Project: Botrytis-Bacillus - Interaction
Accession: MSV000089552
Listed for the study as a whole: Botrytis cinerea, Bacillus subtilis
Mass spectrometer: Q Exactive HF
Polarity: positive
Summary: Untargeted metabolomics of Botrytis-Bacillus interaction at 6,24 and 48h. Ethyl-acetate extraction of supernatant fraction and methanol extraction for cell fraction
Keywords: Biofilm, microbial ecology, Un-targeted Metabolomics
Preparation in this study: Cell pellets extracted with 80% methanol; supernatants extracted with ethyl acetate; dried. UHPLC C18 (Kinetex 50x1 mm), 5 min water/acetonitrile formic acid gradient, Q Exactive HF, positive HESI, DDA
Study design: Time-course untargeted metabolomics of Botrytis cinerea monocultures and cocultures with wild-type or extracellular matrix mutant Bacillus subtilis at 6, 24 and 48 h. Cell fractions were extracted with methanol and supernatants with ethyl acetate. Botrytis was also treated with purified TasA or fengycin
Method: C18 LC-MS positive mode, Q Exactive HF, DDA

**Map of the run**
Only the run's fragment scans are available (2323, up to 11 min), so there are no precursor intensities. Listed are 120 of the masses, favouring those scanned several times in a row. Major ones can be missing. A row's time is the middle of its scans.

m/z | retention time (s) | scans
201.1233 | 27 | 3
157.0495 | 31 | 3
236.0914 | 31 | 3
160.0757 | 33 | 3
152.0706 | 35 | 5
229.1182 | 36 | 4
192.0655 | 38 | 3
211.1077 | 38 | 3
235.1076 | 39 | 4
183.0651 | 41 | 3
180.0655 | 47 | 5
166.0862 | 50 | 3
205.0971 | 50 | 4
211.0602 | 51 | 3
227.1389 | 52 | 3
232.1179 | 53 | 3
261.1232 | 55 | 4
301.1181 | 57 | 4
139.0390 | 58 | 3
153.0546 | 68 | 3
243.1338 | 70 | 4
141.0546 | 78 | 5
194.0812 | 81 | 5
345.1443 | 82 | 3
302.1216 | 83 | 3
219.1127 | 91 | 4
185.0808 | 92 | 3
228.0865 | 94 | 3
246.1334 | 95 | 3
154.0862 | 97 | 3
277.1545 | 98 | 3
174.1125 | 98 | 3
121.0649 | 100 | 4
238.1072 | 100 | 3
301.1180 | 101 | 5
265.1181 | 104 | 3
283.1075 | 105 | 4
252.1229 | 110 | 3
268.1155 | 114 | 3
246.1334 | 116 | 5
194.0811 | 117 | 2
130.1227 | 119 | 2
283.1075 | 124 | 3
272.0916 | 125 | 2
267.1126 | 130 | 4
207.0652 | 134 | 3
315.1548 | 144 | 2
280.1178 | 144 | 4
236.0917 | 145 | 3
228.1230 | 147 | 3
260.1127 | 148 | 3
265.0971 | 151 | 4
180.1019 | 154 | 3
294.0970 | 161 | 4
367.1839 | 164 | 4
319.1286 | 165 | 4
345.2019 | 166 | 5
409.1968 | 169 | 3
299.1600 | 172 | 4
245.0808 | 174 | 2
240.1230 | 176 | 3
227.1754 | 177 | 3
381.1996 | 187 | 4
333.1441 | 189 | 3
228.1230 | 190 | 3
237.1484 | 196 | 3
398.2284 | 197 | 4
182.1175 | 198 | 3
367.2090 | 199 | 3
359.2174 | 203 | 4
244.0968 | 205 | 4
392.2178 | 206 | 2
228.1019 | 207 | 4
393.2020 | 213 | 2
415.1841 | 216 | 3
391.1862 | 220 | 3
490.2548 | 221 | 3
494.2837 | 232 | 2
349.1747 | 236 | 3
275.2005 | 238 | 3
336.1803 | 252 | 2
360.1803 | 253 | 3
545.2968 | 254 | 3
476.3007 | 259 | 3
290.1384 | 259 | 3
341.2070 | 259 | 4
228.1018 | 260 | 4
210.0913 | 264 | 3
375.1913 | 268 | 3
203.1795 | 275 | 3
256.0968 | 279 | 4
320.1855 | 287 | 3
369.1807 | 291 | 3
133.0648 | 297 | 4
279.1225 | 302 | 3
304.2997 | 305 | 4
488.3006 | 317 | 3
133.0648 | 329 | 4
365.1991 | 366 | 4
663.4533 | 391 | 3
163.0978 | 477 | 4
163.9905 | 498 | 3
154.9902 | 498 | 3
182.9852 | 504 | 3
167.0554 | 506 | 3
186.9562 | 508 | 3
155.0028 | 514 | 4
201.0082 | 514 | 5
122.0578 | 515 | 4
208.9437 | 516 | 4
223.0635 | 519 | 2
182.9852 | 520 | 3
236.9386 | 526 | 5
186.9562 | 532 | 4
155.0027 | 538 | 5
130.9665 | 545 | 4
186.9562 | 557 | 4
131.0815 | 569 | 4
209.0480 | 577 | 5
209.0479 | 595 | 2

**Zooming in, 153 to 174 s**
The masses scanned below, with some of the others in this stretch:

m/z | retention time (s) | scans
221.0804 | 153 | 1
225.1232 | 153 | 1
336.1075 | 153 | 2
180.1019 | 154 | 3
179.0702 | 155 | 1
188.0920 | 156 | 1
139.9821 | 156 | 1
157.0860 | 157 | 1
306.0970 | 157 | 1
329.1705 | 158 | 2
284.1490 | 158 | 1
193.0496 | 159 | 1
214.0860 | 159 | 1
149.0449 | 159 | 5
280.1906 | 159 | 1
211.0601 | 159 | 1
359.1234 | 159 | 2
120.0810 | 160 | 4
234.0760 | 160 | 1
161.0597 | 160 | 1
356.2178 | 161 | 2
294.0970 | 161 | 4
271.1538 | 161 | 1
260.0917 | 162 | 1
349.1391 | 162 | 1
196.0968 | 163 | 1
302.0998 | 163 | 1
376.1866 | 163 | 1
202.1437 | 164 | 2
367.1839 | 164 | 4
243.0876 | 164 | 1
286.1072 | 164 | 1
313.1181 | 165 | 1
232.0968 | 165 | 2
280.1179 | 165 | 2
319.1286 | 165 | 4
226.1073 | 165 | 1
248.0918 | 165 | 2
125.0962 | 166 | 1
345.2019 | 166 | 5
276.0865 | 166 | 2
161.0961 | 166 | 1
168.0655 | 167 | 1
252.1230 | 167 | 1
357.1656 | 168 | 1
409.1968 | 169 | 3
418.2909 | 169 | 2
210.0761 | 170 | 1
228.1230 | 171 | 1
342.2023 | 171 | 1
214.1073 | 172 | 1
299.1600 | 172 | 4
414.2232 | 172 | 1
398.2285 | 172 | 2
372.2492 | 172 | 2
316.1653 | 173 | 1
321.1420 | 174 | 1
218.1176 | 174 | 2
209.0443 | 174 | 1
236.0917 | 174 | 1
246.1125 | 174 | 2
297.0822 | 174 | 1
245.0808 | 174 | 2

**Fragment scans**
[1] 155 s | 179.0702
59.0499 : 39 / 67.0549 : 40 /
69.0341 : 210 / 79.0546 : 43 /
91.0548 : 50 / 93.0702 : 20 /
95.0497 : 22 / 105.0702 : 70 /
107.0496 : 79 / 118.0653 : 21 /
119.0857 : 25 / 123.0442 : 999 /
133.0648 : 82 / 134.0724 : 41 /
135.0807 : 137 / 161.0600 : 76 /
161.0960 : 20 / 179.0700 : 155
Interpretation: Fragment formulas: 135.0807 C9H11O+, 133.0648 C9H9O+, 123.0442 C7H7O2+, 69.0341 C4H5O+. Ion formula C10H11O3+; adduct and structure open. Estimated probability 1.00.

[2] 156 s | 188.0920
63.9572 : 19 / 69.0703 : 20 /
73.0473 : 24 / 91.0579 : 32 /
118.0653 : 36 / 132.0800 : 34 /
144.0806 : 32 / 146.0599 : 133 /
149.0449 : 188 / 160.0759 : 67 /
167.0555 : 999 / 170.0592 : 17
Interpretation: Reads as siloxane background ion. Estimated probability 0.95.

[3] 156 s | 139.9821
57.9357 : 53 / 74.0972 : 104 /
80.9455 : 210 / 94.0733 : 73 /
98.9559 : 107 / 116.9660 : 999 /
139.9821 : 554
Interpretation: Reads as inorganic or metal-containing ion. Estimated probability 0.80.

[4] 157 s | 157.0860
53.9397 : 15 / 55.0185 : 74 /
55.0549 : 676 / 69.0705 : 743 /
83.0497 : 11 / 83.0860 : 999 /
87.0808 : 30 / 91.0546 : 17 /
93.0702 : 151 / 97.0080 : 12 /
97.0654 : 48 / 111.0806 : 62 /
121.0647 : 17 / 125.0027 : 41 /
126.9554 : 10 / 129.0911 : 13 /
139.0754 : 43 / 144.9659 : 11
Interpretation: Fragment formulas: 83.0860 C6H11+, 69.0705 C5H9+. Ion formula C8H13O3+; adduct and structure open. Estimated probability 1.00.

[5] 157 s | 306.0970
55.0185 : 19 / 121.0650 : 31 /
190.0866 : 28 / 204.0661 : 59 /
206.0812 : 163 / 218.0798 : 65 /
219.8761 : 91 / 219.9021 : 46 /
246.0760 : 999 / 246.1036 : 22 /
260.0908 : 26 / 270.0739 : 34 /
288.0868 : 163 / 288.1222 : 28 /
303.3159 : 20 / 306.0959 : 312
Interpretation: Mass differences fit H2O to 288.0868, C2H4O2 to 246.0760. Likely formula C15H15NO6 ([M+H]+, ion C15H16NO6+). Estimated probability 0.75.

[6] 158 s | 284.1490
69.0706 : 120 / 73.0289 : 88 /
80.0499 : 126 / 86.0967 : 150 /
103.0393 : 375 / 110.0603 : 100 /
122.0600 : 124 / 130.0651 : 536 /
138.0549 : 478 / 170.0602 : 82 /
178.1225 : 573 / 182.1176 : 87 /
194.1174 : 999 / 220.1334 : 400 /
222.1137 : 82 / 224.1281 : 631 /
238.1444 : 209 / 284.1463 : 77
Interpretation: Fragment formulas: 224.1281 C12H18NO3+, 194.1174 C11H16NO2+, 178.1225 C11H16NO+. Ion formula C14H22NO5+; adduct and structure open. Estimated probability 0.93. Likely class: Carboxylic acids and derivatives.

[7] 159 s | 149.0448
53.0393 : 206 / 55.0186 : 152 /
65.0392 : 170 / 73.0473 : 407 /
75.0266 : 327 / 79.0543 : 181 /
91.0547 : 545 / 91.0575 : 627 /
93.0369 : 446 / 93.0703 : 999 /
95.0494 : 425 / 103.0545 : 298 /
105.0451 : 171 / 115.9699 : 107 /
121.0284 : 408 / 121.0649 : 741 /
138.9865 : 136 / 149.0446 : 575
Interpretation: Fragments with one fitting formula: 105.0451 C6H5N2+, 95.0494 C6H7O+, 79.0543 C6H7+.

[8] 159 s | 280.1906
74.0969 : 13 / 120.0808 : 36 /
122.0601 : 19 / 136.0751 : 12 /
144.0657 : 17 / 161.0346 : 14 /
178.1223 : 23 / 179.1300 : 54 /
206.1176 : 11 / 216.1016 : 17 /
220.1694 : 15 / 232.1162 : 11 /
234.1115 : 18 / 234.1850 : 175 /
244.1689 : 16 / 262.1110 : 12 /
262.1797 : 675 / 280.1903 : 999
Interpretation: Assigned product ions: 262.1797 C16H24NO2+, 234.1850 C15H24NO+, 120.0808 C8H10N+. Likely formula C16H25NO3 ([M+H]+, ion C16H26NO3+). Estimated probability 0.96.

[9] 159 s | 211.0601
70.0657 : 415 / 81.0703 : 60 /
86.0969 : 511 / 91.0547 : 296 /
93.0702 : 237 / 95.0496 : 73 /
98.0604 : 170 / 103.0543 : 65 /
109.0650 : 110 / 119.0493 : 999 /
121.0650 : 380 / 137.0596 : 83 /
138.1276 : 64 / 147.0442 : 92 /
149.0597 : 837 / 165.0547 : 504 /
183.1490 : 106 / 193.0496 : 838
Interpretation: Mass differences fit H2O to 193.0496, CH2O2 to 165.0547. Fragments with one fitting formula: 121.0650 C8H9O+, 109.0650 C7H9O+, 95.0496 C6H7O+, 93.0702 C7H9+, 91.0547 C7H7+. Often a marker: 91.0547 (benzyl or tropylium); isomers are possible.

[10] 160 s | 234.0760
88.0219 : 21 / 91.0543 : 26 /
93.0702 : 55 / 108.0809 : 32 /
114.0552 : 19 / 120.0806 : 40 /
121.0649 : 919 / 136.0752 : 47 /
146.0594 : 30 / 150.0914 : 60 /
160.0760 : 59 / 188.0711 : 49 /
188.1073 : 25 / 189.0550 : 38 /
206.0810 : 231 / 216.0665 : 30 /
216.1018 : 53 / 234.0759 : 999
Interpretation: Assigned ions: 206.0810 C11H12NO3+, 121.0649 C8H9O+. Ion formula C12H12NO4+; adduct and structure open. Estimated probability 0.99.

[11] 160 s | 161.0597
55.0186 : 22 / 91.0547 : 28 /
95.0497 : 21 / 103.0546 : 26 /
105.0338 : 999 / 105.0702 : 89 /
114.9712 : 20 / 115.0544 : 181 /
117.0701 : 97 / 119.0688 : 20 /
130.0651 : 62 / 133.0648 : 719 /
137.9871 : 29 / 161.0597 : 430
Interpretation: Mass differences fit CO to 133.0648, CH2O2 to 115.0544. Assigned ions: 133.0648 C9H9O+, 115.0544 C9H7+, 105.0338 C7H5O+. Likely formula C10H8O2 ([M+H]+, ion C10H9O2+). Estimated probability 0.89.

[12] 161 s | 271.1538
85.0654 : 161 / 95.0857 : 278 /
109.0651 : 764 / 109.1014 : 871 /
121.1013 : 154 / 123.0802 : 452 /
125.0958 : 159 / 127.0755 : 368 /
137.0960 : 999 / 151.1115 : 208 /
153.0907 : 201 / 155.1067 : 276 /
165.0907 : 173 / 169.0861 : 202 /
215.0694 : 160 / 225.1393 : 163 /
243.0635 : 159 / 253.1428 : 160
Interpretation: Assigned product ions: 137.0960 C9H13O+, 109.1014 C8H13+. Ion formula C14H23O5+; adduct and structure open. Estimated probability 0.99.

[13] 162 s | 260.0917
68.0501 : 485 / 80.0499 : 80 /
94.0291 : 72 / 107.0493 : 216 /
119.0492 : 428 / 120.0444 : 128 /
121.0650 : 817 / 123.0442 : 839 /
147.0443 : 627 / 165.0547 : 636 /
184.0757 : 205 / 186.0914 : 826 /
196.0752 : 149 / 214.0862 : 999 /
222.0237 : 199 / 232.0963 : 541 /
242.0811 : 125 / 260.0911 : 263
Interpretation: Fragments: 214.0862 C13H12NO2+, 123.0442 C7H7O2+. Ion formula C14H14NO4+; adduct and structure open. Estimated probability 1.00.

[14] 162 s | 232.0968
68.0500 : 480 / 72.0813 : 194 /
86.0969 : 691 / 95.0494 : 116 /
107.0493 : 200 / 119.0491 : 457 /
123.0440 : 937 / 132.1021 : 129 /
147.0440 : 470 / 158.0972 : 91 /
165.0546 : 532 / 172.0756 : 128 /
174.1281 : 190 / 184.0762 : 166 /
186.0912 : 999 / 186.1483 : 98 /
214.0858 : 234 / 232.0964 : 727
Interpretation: Assigned ions: 186.0912 C12H12NO+, 123.0440 C7H7O2+. Ion formula C13H14NO3+; adduct and structure open. May be an in-source fragment. Estimated probability 1.00.

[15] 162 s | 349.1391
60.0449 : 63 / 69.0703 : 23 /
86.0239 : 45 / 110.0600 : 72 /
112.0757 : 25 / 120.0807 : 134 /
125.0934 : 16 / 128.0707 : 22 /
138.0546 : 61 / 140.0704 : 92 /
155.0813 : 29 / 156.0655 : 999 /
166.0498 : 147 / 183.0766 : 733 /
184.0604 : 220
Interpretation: Best ion formula, uncertain: C17H21N2O6+. Another ion of the same compound would help confirm this. Estimated probability 0.64.

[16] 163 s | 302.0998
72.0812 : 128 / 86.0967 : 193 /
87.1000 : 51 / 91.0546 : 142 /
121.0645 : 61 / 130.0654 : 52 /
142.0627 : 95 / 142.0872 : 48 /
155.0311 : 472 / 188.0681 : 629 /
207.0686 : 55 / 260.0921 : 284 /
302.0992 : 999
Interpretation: Fragment formulas: 260.0921 C14H14NO4+, 188.0681 C9H11NNaO2+, 155.0311 C5H8NaO4+. Likely formula C14H17NO5 ([M+Na]+, ion C14H17NNaO5+). Estimated probability 0.98. Likely class: Carboxylic acids and derivatives.
Ranked candidates for C14H17NO5 [M+Na]+: 5-[[(1S)-1-carboxy-2-phenylethyl]amino]-5-oxopentanoic acid, O=C(O)CCCC(=O)NC(Cc1ccccc1)C(=O)O: 0.11; something else: 0.89

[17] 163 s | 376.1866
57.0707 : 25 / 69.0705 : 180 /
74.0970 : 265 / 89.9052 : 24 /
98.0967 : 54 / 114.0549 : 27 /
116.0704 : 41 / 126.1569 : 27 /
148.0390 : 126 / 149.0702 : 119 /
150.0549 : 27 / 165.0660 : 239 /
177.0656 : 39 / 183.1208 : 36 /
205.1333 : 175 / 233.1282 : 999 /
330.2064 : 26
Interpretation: Peaks explained: 233.1282 C13H17N2O2+, 165.0660 C8H9N2O2+, 74.0970 C4H12N+, 69.0705 C5H9+. Best ion formula, uncertain: C19H26N3O5+. Estimated probability 0.51.

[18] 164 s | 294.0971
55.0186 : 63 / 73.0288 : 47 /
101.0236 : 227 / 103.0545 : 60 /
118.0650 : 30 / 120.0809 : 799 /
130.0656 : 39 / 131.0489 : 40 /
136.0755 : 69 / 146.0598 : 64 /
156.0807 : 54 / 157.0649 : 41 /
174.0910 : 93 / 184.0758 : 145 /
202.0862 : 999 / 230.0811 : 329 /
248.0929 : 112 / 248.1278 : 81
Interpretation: Peaks explained: 230.0811 C13H12NO3+, 202.0862 C12H12NO2+, 120.0809 C8H10N+, 101.0236 C4H5O3+. Likely formula C14H15NO6 ([M+H]+, ion C14H16NO6+). Estimated probability 0.99. Likely class: Carboxylic acids and derivatives.
Ranked candidates for C14H15NO6 [M+H]+: O=C(O)CCC(=O)C(=O)NC(Cc1ccccc1)C(=O)O (in silico): 0.19; O=C(CCC(=O)C(=O)O)NC(Cc1ccccc1)C(=O)O (in silico): 0.03; something else: 0.78

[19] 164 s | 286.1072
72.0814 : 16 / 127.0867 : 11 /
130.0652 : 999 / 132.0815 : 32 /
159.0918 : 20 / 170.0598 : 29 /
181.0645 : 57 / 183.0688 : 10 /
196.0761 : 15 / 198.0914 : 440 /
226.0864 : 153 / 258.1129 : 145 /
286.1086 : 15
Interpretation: Assigned ions: 226.0864 C14H12NO2+, 198.0914 C13H12NO+, 130.0652 C9H8N+. Ion formula C16H16NO4+; adduct and structure open. Estimated probability 1.00.

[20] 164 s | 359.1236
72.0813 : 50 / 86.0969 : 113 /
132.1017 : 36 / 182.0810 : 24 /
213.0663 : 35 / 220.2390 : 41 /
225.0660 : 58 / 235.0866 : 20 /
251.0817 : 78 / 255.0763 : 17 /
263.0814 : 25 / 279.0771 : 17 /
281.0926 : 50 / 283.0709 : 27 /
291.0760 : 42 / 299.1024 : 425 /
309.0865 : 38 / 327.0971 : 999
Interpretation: Mass differences fit CH4O to 327.0971, C2H4O2 to 299.1024. Fragments with one fitting formula: 86.0969 C5H12N+, 72.0813 C4H10N+.

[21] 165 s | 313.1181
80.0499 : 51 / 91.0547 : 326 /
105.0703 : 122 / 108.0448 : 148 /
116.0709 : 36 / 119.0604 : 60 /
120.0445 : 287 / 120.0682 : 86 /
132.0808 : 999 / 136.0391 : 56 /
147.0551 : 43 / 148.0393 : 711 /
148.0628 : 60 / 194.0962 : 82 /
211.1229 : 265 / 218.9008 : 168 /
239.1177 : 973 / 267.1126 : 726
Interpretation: Assigned product ions: 267.1126 C16H15N2O2+, 239.1177 C15H15N2O+, 148.0393 C8H6NO2+, 132.0808 C9H10N+, 120.0445 C7H6NO+, 91.0547 C7H7+. Likely formula C17H16N2O4 ([M+H]+, ion C17H17N2O4+). Estimated probability 0.87.

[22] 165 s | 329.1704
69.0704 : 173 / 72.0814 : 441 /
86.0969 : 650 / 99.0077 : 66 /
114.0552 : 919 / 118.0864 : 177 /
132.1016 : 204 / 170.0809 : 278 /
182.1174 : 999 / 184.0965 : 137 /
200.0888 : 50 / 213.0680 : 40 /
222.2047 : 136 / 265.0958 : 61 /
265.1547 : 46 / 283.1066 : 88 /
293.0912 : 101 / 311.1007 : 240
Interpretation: Assigned ions: 182.1174 C10H16NO2+, 170.0809 C8H12NO3+, 132.1016 C6H14NO2+, 114.0552 C5H8NO2+, 86.0969 C5H12N+, 72.0814 C4H10N+. Likely formula C15H24N2O6 ([M+H]+, ion C15H25N2O6+). Estimated probability 0.96. Likely class: Carboxylic acids and derivatives.

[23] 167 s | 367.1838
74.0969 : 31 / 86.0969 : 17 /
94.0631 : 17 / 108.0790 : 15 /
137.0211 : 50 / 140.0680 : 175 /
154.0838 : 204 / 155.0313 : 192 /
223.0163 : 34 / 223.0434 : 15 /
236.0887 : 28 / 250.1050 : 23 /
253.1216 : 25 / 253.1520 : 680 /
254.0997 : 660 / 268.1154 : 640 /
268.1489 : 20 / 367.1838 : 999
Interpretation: Peaks explained: 268.1154 C11H19NNaO5+, 254.0997 C10H17NNaO5+, 253.1520 C11H22N2NaO3+, 155.0313 C5H8NaO4+, 154.0838 C6H13NNaO2+, 140.0680 C5H11NNaO2+. Likely formula C16H28N2O6 ([M+Na]+, ion C16H28N2NaO6+). Estimated probability 0.99. Likely class: Carboxylic acids and derivatives.
Ranked candidates for C16H28N2O6 [M+Na]+: CC(C)CC(NC(=O)CCCC(=O)O)C(=O)NC(C(=O)O)C(C)C (in silico): 0.07; CC(C)CC(NC(=O)C(NC(=O)CCCC(=O)O)C(C)C)C(=O)O (in silico): 0.03; something else: 0.90

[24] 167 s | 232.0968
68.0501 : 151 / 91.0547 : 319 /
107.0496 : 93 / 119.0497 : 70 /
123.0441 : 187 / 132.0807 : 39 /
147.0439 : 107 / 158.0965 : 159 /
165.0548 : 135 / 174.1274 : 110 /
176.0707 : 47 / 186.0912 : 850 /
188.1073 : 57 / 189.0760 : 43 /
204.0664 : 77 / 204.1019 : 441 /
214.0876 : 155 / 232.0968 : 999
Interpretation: Peaks explained: 204.1019 C12H14NO2+, 186.0912 C12H12NO+, 91.0547 C7H7+. Likely formula C13H13NO3 ([M+H]+, ion C13H14NO3+). Estimated probability 0.74.
Ranked candidates for C13H13NO3 [M+H]+: 3-(4-hydroxyphenyl)-2-pyrrol-1-ylpropanoic acid, O=C(O)C(Cc1ccc(O)cc1)n1cccc1: 0.21; something else: 0.79

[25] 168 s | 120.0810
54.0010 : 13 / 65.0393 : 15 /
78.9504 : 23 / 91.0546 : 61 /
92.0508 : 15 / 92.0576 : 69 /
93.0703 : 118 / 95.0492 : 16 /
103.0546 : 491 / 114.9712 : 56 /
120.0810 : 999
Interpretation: Fragments: 103.0546 C8H7+, 93.0703 C7H9+. Ion formula C8H10N+; adduct and structure open. Estimated probability 1.00. Likely class: Organonitrogen compounds. May be an in-source fragment.

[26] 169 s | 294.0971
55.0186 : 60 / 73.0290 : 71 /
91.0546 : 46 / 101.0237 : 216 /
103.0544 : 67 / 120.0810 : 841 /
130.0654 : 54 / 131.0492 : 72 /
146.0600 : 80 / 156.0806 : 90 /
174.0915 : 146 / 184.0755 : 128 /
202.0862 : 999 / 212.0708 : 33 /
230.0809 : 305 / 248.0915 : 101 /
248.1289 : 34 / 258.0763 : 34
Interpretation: Fragment formulas: 202.0862 C12H12NO2+, 120.0810 C8H10N+. Likely formula C14H15NO6 ([M+H]+, ion C14H16NO6+). Estimated probability 1.00. Likely class: Carboxylic acids and derivatives.
Ranked candidates for C14H15NO6 [M+H]+: O=C(O)CCC(=O)C(=O)NC(Cc1ccccc1)C(=O)O (in silico): 0.19; O=C(CCC(=O)C(=O)O)NC(Cc1ccccc1)C(=O)O (in silico): 0.03; something else: 0.78

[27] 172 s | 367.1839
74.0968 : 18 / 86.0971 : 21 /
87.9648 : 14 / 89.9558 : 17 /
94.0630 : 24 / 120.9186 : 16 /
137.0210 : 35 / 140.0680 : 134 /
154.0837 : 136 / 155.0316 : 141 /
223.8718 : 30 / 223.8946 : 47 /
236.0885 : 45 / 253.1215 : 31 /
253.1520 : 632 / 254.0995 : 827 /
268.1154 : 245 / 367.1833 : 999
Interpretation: Fragments: 254.0995 C10H17NNaO5+, 253.1520 C11H22N2NaO3+. Likely formula C16H28N2O6 ([M+Na]+, ion C16H28N2NaO6+). Estimated probability 0.98. Likely class: Carboxylic acids and derivatives.
Ranked candidates for C16H28N2O6 [M+Na]+: CC(C)CC(NC(=O)CCCC(=O)O)C(=O)NC(C(=O)O)C(C)C (in silico): 0.07; CC(C)CC(NC(=O)C(NC(=O)CCCC(=O)O)C(C)C)C(=O)O (in silico): 0.03; something else: 0.90

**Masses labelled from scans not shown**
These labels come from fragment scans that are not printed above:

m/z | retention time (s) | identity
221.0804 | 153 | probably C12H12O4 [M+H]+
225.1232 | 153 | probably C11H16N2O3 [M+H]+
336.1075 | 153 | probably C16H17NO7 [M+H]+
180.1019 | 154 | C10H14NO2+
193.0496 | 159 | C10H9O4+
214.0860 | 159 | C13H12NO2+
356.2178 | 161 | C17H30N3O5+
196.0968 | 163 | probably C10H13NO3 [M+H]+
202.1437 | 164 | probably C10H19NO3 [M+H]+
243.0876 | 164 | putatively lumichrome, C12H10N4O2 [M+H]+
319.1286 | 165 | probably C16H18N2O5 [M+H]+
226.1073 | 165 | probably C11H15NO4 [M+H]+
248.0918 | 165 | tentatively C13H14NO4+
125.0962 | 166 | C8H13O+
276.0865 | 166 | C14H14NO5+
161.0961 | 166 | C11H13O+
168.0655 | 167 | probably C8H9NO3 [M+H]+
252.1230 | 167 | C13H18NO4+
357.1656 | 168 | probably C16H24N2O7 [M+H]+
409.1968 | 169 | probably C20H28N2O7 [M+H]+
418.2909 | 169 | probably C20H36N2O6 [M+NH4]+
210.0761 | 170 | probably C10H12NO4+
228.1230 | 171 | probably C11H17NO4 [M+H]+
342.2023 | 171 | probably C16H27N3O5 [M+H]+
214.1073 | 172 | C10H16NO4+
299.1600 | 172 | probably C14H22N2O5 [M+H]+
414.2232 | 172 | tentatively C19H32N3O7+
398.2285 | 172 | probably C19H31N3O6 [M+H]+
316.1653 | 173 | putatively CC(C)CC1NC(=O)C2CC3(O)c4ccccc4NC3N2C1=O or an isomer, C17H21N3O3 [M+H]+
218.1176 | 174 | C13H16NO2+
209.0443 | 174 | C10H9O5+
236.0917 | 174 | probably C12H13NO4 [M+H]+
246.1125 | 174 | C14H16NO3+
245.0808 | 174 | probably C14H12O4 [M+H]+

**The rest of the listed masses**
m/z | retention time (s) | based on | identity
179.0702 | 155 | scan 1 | C10H11O3+
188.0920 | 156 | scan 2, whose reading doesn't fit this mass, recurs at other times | unlabelled (perhaps background, or a peak's tail)
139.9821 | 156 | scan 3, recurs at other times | probably an inorganic or metal-containing ion (perhaps background, or a peak's tail)
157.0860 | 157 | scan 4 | C8H13O3+
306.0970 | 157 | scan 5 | probably C15H15NO6 [M+H]+
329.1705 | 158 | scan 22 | probably C15H24N2O6 [M+H]+
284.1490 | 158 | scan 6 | C14H22NO5+
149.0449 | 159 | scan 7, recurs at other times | unlabelled (perhaps background, or a peak's tail)
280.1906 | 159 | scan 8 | probably C16H25NO3 [M+H]+
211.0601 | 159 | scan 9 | unlabelled
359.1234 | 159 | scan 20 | unlabelled
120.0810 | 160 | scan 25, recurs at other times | C8H10N+ (perhaps background, or a peak's tail)
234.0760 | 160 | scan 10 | C12H12NO4+
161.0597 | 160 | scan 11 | probably C10H8O2 [M+H]+
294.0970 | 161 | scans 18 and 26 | probably C14H15NO6 [M+H]+
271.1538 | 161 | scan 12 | C14H23O5+
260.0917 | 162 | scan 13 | C14H14NO4+
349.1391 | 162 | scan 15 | tentatively C17H21N2O6+
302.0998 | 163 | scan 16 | probably C14H17NO5 [M+Na]+
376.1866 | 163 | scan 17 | tentatively C19H26N3O5+
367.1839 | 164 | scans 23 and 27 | probably C16H28N2O6 [M+Na]+
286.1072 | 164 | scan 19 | C16H16NO4+
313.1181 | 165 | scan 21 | probably C17H16N2O4 [M+H]+
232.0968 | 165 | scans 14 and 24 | probably C13H13NO3 [M+H]+
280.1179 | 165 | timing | probably [M+H]+ of the molecule that gives 302.0998 (C14H17NO5)
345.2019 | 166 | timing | probably [M+H]+ of the molecule that gives 367.1839 (C16H28N2O6)
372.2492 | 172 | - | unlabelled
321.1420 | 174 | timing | probably [M+Na]+ of the molecule that gives 299.1600 (C14H22N2O5)
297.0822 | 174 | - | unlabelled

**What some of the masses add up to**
- At 163 s, 2 masses probably come from one molecule, C14H17NO5: 302.0998 [M+Na]+ and 280.1179 [M+H]+.
- At 164 s, 2 masses probably come from one molecule, C16H28N2O6: 367.1839 [M+Na]+ and 345.2019 [M+H]+.
- At 172 s, 2 masses probably come from one molecule, C14H22N2O5: 299.1600 [M+H]+ and 321.1420 [M+Na]+.